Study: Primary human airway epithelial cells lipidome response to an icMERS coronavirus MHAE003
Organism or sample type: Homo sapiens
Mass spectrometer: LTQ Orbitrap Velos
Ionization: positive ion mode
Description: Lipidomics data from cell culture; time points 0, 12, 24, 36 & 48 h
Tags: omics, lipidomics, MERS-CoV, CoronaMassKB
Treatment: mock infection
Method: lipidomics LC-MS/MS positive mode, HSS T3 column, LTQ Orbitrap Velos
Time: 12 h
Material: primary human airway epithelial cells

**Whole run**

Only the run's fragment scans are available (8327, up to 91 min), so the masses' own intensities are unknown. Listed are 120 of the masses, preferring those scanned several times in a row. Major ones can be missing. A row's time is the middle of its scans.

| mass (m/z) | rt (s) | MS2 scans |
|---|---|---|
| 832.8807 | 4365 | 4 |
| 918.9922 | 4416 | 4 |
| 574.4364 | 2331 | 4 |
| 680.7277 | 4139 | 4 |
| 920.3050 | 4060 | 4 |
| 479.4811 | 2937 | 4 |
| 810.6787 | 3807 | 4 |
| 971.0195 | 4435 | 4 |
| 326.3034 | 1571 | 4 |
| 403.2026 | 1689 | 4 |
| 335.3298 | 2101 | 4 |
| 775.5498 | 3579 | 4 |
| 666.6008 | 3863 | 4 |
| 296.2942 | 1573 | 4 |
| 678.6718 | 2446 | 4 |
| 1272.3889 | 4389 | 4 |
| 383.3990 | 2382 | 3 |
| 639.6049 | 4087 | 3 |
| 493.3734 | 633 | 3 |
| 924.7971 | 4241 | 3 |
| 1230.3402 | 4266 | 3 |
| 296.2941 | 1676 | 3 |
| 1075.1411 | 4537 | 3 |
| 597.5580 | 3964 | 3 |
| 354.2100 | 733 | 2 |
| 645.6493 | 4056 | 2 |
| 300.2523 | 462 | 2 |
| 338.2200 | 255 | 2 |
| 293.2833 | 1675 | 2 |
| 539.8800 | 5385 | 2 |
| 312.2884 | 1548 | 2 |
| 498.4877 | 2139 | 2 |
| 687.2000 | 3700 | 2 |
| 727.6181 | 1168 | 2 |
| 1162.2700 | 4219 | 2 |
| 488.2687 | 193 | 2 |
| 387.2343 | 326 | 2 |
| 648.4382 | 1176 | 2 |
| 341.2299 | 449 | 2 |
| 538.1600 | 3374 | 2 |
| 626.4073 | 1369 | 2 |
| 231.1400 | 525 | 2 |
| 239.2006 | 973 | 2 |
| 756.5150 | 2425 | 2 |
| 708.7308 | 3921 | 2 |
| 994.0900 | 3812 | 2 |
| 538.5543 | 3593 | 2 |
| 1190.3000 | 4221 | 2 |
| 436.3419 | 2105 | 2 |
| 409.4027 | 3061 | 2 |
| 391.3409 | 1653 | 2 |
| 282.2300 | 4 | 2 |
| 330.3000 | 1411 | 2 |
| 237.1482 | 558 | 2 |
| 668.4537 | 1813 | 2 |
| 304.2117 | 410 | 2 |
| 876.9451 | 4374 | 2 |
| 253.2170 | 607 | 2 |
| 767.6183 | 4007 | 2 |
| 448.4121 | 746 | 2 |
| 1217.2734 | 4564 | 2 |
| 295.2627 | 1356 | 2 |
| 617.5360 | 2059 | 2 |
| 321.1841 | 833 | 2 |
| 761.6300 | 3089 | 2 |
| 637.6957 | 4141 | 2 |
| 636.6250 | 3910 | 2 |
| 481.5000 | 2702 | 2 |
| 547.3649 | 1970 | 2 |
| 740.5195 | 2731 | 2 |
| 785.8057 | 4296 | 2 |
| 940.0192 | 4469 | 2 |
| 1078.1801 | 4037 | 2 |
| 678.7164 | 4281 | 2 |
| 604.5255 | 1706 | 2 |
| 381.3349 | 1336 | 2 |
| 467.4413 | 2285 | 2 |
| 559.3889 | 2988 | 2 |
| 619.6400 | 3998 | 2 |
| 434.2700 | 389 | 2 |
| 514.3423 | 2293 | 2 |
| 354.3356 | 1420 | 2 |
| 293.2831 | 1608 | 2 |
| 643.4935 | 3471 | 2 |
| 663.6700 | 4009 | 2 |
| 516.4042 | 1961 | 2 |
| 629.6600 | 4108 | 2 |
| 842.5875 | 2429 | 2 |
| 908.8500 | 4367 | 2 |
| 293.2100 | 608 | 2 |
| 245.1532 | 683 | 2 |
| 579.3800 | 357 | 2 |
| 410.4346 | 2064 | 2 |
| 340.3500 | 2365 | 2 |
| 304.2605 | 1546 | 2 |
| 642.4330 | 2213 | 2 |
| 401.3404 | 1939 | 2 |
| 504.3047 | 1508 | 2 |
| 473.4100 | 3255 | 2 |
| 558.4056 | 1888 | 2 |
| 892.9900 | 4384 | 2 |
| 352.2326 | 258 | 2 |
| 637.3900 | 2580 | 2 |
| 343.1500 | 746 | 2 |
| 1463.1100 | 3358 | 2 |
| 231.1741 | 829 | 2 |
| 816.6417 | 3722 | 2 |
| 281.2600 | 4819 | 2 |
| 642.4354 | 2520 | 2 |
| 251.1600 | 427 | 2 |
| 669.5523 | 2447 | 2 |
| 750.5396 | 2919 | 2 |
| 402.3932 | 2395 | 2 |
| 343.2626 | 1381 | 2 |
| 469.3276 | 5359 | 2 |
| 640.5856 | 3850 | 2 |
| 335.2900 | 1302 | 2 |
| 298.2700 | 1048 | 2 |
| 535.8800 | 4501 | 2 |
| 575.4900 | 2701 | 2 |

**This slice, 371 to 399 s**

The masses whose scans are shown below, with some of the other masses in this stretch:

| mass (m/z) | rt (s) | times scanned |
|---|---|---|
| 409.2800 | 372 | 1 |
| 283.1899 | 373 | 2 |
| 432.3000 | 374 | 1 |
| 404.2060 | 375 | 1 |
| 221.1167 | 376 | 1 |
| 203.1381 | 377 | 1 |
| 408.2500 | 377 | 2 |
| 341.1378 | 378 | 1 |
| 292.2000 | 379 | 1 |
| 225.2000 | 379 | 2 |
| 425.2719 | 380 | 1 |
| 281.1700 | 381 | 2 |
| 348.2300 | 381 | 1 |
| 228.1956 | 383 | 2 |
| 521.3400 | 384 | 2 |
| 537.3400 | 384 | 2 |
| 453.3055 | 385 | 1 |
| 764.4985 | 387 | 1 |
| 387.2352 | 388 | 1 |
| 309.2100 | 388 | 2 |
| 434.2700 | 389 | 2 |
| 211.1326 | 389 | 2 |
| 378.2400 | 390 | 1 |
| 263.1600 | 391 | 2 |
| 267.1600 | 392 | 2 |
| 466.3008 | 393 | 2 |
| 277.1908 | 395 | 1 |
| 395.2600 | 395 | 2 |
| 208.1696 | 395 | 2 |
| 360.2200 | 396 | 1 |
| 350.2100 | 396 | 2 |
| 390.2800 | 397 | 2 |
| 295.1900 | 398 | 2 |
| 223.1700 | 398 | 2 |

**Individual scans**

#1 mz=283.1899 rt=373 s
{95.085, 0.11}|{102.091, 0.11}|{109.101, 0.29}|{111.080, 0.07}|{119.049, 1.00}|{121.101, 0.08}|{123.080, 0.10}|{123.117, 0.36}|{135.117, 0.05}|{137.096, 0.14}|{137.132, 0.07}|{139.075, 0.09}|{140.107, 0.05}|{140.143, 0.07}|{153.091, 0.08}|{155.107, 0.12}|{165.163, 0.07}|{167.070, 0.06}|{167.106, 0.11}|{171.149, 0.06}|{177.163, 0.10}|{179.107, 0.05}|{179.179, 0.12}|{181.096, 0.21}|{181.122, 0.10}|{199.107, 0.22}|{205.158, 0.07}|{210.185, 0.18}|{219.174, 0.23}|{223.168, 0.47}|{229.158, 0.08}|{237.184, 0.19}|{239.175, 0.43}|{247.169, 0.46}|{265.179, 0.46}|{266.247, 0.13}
Tentative composition C16H27O4+. (p = 0.90).
Peak formulas, by exact mass:
  95.085: C7H11+
  109.101: C8H13+
  111.080: C7H11O+
  119.049: C8H7O+
  121.101: C9H13+
  123.080: C8H11O+
  123.117: C9H15+
  135.117: C10H15+
  137.096: C9H13O+
  137.132: C10H17+
  139.075: C8H11O2+
  153.091: C9H13O2+
  155.107: C9H15O2+
  165.163: C12H21+
  167.070: C9H11O3+
  167.106: C10H15O2+
  177.163: C13H21+
  179.107: C11H15O2+
  179.179: C13H23+
  181.122: C11H17O2+
  205.158: C14H21O+
  219.174: C15H23O+
  223.168: C14H23O2+
  229.158: C16H21O+
  237.184: C15H25O2+
  247.169: C16H23O2+
  265.179: C16H25O3+

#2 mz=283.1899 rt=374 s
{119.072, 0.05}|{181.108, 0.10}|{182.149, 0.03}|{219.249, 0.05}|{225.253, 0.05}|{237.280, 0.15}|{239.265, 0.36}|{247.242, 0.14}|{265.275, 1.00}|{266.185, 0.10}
Tentative composition C16H27O4+. A better scan would help confirm this. Some main peaks are unassigned, so the spectrum may be mixed.

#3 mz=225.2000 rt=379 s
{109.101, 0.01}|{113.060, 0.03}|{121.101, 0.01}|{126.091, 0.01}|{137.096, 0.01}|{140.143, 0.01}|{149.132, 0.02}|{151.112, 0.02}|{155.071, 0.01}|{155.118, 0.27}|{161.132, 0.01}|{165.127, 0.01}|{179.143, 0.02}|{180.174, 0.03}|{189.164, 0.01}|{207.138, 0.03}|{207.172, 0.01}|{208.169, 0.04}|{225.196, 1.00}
Unassigned.

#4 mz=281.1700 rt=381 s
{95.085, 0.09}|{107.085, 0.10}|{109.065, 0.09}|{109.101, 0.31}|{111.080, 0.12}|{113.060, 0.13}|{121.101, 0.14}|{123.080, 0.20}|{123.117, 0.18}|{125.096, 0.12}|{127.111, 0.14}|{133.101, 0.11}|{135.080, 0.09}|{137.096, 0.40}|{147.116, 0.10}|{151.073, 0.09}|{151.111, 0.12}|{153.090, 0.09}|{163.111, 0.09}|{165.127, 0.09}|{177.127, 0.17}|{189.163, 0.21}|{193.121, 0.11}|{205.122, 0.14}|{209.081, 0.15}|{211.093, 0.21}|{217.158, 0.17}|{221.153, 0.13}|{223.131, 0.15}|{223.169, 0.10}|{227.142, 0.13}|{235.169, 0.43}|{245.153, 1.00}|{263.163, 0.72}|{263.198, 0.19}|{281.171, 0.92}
Small ions: 133.101 C10H13+, 121.101 C9H13+, 109.101 C8H13+, 107.085 C8H11+.

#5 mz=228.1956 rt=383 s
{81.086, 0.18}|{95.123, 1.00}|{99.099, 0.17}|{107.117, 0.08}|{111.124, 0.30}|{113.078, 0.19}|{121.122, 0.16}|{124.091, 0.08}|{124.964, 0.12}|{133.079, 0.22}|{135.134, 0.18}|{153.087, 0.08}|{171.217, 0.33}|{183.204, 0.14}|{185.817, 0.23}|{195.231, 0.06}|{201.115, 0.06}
Tentative composition C13H26NO2+. Some main peaks are unassigned, so the spectrum may be mixed.

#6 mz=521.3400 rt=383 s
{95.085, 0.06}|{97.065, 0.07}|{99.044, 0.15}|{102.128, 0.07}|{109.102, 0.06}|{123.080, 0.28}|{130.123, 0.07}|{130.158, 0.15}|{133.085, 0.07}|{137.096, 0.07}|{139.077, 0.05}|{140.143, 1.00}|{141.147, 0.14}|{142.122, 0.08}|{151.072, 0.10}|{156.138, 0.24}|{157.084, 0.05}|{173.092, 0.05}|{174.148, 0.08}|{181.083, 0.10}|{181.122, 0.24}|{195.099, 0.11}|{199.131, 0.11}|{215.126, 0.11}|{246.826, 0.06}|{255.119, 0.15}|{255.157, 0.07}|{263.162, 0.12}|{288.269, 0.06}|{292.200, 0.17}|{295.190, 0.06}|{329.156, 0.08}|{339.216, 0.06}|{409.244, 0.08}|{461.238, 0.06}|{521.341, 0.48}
Small ions: 173.092 C7H13N2O3+, 140.143 C9H18N+, 130.158 C8H20N+, 130.123 C7H16NO+, 109.102 C8H13+, 102.128 C6H16N+, 97.065 C6H9O+, 95.085 C7H11+.

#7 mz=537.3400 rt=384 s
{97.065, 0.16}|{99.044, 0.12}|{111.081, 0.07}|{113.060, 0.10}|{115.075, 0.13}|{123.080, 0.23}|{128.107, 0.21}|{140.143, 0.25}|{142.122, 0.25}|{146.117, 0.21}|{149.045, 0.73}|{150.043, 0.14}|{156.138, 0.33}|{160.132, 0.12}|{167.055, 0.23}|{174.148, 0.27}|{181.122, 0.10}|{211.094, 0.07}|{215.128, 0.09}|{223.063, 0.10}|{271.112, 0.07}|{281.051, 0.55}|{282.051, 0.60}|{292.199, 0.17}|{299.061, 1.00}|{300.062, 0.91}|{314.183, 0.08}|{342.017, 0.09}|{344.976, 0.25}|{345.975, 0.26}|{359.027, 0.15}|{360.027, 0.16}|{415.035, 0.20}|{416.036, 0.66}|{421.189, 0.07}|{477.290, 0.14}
Small ions: 140.143 C9H18N+, 113.060 C6H9O2+, 111.081 C7H11O+, 97.065 C6H9O+.

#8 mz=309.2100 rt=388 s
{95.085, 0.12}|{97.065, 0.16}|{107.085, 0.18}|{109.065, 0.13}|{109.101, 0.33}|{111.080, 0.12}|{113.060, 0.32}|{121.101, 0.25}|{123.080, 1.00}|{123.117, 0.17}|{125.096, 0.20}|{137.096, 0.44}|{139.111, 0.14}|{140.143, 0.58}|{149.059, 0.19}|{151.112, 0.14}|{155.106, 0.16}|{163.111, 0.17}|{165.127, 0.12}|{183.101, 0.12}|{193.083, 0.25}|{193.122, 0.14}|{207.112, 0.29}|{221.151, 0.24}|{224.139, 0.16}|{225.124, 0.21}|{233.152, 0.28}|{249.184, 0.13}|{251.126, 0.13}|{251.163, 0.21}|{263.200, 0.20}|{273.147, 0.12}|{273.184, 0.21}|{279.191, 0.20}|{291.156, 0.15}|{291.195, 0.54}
Small ions: 140.143 C9H18N+, 123.117 C9H15+, 121.101 C9H13+, 109.101 C8H13+, 107.085 C8H11+, 95.085 C7H11+.

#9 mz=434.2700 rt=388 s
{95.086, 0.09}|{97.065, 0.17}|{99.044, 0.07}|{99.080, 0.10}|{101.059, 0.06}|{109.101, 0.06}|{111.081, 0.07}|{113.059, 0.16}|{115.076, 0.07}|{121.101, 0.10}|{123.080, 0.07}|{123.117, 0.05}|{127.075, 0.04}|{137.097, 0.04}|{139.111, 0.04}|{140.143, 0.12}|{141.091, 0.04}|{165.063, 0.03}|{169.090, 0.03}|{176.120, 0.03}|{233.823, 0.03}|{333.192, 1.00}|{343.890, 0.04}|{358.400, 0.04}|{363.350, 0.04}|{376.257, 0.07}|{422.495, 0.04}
Small ions: 140.143 C9H18N+, 121.101 C9H13+, 115.076 C6H11O2+, 111.081 C7H11O+, 109.101 C8H13+, 99.044 C5H7O2+, 95.086 C7H11+.

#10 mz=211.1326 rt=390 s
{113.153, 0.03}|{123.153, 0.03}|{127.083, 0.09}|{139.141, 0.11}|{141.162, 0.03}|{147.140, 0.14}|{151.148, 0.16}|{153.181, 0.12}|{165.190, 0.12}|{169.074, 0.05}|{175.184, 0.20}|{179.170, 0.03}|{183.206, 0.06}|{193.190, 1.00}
Ion formula C12H19O3+; adduct and structure open. A better scan would help confirm this. Some main peaks are unassigned, so the spectrum may be mixed.

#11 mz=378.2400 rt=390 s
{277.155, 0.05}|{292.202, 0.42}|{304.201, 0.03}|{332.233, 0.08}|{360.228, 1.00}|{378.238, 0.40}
Tentative composition C20H32N3O4+. (p = 0.72).
Peak formulas, by exact mass:
  277.155: C15H21N2O3+
  292.202: C16H26N3O2+
  332.233: C19H30N3O2+
  360.228: C20H30N3O3+
  378.238: C20H32N3O4+ (precursor)

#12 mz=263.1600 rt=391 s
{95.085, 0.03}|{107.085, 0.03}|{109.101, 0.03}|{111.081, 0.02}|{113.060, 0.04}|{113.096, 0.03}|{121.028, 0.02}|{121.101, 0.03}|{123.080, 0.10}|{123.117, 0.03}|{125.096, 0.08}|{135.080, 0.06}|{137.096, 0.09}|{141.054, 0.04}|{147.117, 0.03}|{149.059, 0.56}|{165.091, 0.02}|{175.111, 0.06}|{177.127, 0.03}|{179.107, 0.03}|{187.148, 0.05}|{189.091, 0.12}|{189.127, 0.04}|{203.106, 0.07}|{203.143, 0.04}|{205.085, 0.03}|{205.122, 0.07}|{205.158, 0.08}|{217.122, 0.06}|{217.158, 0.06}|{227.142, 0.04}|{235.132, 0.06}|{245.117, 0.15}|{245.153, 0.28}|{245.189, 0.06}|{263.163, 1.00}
Small ions: 123.117 C9H15+, 121.101 C9H13+, 109.101 C8H13+.

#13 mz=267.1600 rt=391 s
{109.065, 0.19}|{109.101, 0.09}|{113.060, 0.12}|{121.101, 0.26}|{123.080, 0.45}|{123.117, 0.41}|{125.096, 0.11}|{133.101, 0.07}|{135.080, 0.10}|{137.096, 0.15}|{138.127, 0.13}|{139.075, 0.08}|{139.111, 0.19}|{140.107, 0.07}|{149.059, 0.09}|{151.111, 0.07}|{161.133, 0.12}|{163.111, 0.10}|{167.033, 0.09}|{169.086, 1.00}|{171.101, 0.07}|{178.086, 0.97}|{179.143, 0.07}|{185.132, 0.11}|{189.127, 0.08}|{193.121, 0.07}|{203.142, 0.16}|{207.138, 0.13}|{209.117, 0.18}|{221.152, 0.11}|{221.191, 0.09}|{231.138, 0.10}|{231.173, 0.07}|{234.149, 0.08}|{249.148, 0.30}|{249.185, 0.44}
C15H23O4+; most likely C15H22O4 as [M+H]+. No structure assigned. (p = 0.83).
Peak formulas, by exact mass:
  109.065: C7H9O+
  109.101: C8H13+
  113.060: C6H9O2+
  121.101: C9H13+
  123.080: C8H11O+
  123.117: C9H15+
  125.096: C8H13O+
  133.101: C10H13+
  135.080: C9H11O+
  137.096: C9H13O+
  139.075: C8H11O2+
  139.111: C9H15O+
  149.059: C9H9O2+
  151.111: C10H15O+
  161.133: C12H17+
  163.111: C11H15O+
  167.033: C8H7O4+
  169.086: C9H13O3+
  171.101: C9H15O3+
  179.143: C12H19O+
  185.132: C14H17+
  189.127: C13H17O+
  193.121: C12H17O2+
  203.142: C14H19O+
  207.138: C13H19O2+
  209.117: C12H17O3+
  221.152: C14H21O2+
  231.138: C15H19O2+
  249.148: C15H21O3+

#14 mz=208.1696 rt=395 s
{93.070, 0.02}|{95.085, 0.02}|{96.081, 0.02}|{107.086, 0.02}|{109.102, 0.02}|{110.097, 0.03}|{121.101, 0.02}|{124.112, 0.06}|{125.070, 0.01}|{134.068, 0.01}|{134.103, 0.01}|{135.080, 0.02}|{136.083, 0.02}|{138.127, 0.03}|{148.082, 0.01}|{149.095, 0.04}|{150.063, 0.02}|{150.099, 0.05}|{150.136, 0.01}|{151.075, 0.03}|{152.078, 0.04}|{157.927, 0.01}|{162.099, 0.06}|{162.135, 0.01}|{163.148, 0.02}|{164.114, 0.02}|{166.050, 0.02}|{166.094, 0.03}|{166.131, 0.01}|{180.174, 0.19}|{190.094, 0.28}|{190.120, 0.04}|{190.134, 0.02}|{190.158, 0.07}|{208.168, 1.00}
Tentative composition C13H22NO+.

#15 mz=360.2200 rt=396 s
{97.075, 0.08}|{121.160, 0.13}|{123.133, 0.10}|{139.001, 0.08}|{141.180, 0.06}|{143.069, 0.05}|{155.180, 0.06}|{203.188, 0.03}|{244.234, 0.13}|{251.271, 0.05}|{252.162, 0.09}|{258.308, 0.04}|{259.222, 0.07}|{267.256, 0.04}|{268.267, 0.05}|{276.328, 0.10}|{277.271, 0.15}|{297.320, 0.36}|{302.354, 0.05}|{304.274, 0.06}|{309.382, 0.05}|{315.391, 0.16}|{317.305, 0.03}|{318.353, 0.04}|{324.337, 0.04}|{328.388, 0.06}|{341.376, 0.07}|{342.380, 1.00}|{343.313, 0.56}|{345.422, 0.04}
Small ions: 155.180 C11H23+, 97.075 C5H9N2+.

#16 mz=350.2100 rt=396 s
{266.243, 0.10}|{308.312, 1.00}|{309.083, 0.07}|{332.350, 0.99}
Tentative composition C23H28NO2+. A better scan would help confirm this. Some main peaks are unassigned, so the spectrum may be mixed.

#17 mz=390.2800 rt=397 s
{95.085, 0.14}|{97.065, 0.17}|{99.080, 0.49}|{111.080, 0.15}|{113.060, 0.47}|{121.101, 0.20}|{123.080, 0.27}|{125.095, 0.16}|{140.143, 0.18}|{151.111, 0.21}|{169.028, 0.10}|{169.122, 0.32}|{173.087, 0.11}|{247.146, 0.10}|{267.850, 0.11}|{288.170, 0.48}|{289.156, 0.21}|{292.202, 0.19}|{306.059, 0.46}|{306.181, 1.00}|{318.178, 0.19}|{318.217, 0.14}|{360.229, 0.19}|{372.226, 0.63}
Small ions: 169.122 C10H17O2+, 140.143 C9H18N+, 121.101 C9H13+, 97.065 C6H9O+, 95.085 C7H11+.

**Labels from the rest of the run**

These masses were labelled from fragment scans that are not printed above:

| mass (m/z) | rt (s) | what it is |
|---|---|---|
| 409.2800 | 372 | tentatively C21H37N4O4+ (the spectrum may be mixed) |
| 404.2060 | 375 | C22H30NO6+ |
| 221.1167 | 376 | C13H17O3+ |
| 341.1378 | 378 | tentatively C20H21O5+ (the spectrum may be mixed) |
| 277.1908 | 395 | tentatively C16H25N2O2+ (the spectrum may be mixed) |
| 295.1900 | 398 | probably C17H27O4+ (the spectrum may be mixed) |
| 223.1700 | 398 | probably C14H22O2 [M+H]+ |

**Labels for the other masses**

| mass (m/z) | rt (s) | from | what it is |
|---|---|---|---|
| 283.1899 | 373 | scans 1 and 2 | tentatively C16H27O4+ |
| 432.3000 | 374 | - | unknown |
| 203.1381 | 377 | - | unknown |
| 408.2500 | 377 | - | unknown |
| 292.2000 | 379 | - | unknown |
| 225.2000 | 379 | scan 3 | unknown |
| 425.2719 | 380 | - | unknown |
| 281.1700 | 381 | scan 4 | unknown |
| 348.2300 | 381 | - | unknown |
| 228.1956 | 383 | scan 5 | tentatively C13H26NO2+ (the spectrum may be mixed) |
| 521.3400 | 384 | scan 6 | unknown |
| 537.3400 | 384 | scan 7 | unknown |
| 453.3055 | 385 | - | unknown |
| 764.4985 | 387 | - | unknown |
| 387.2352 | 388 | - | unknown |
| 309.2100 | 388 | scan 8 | unknown |
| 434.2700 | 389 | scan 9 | unknown |
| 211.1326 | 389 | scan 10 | probably C12H19O3+ (the spectrum may be mixed) |
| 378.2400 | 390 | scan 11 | tentatively C20H32N3O4+ |
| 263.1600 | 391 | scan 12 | unknown |
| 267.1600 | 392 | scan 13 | probably C15H22O4 [M+H]+ |
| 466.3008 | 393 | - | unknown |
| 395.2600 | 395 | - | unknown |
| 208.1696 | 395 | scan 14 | tentatively C13H22NO+ |
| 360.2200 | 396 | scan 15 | unknown |
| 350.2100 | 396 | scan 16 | tentatively C23H28NO2+ (the spectrum may be mixed) |
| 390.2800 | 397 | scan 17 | unknown |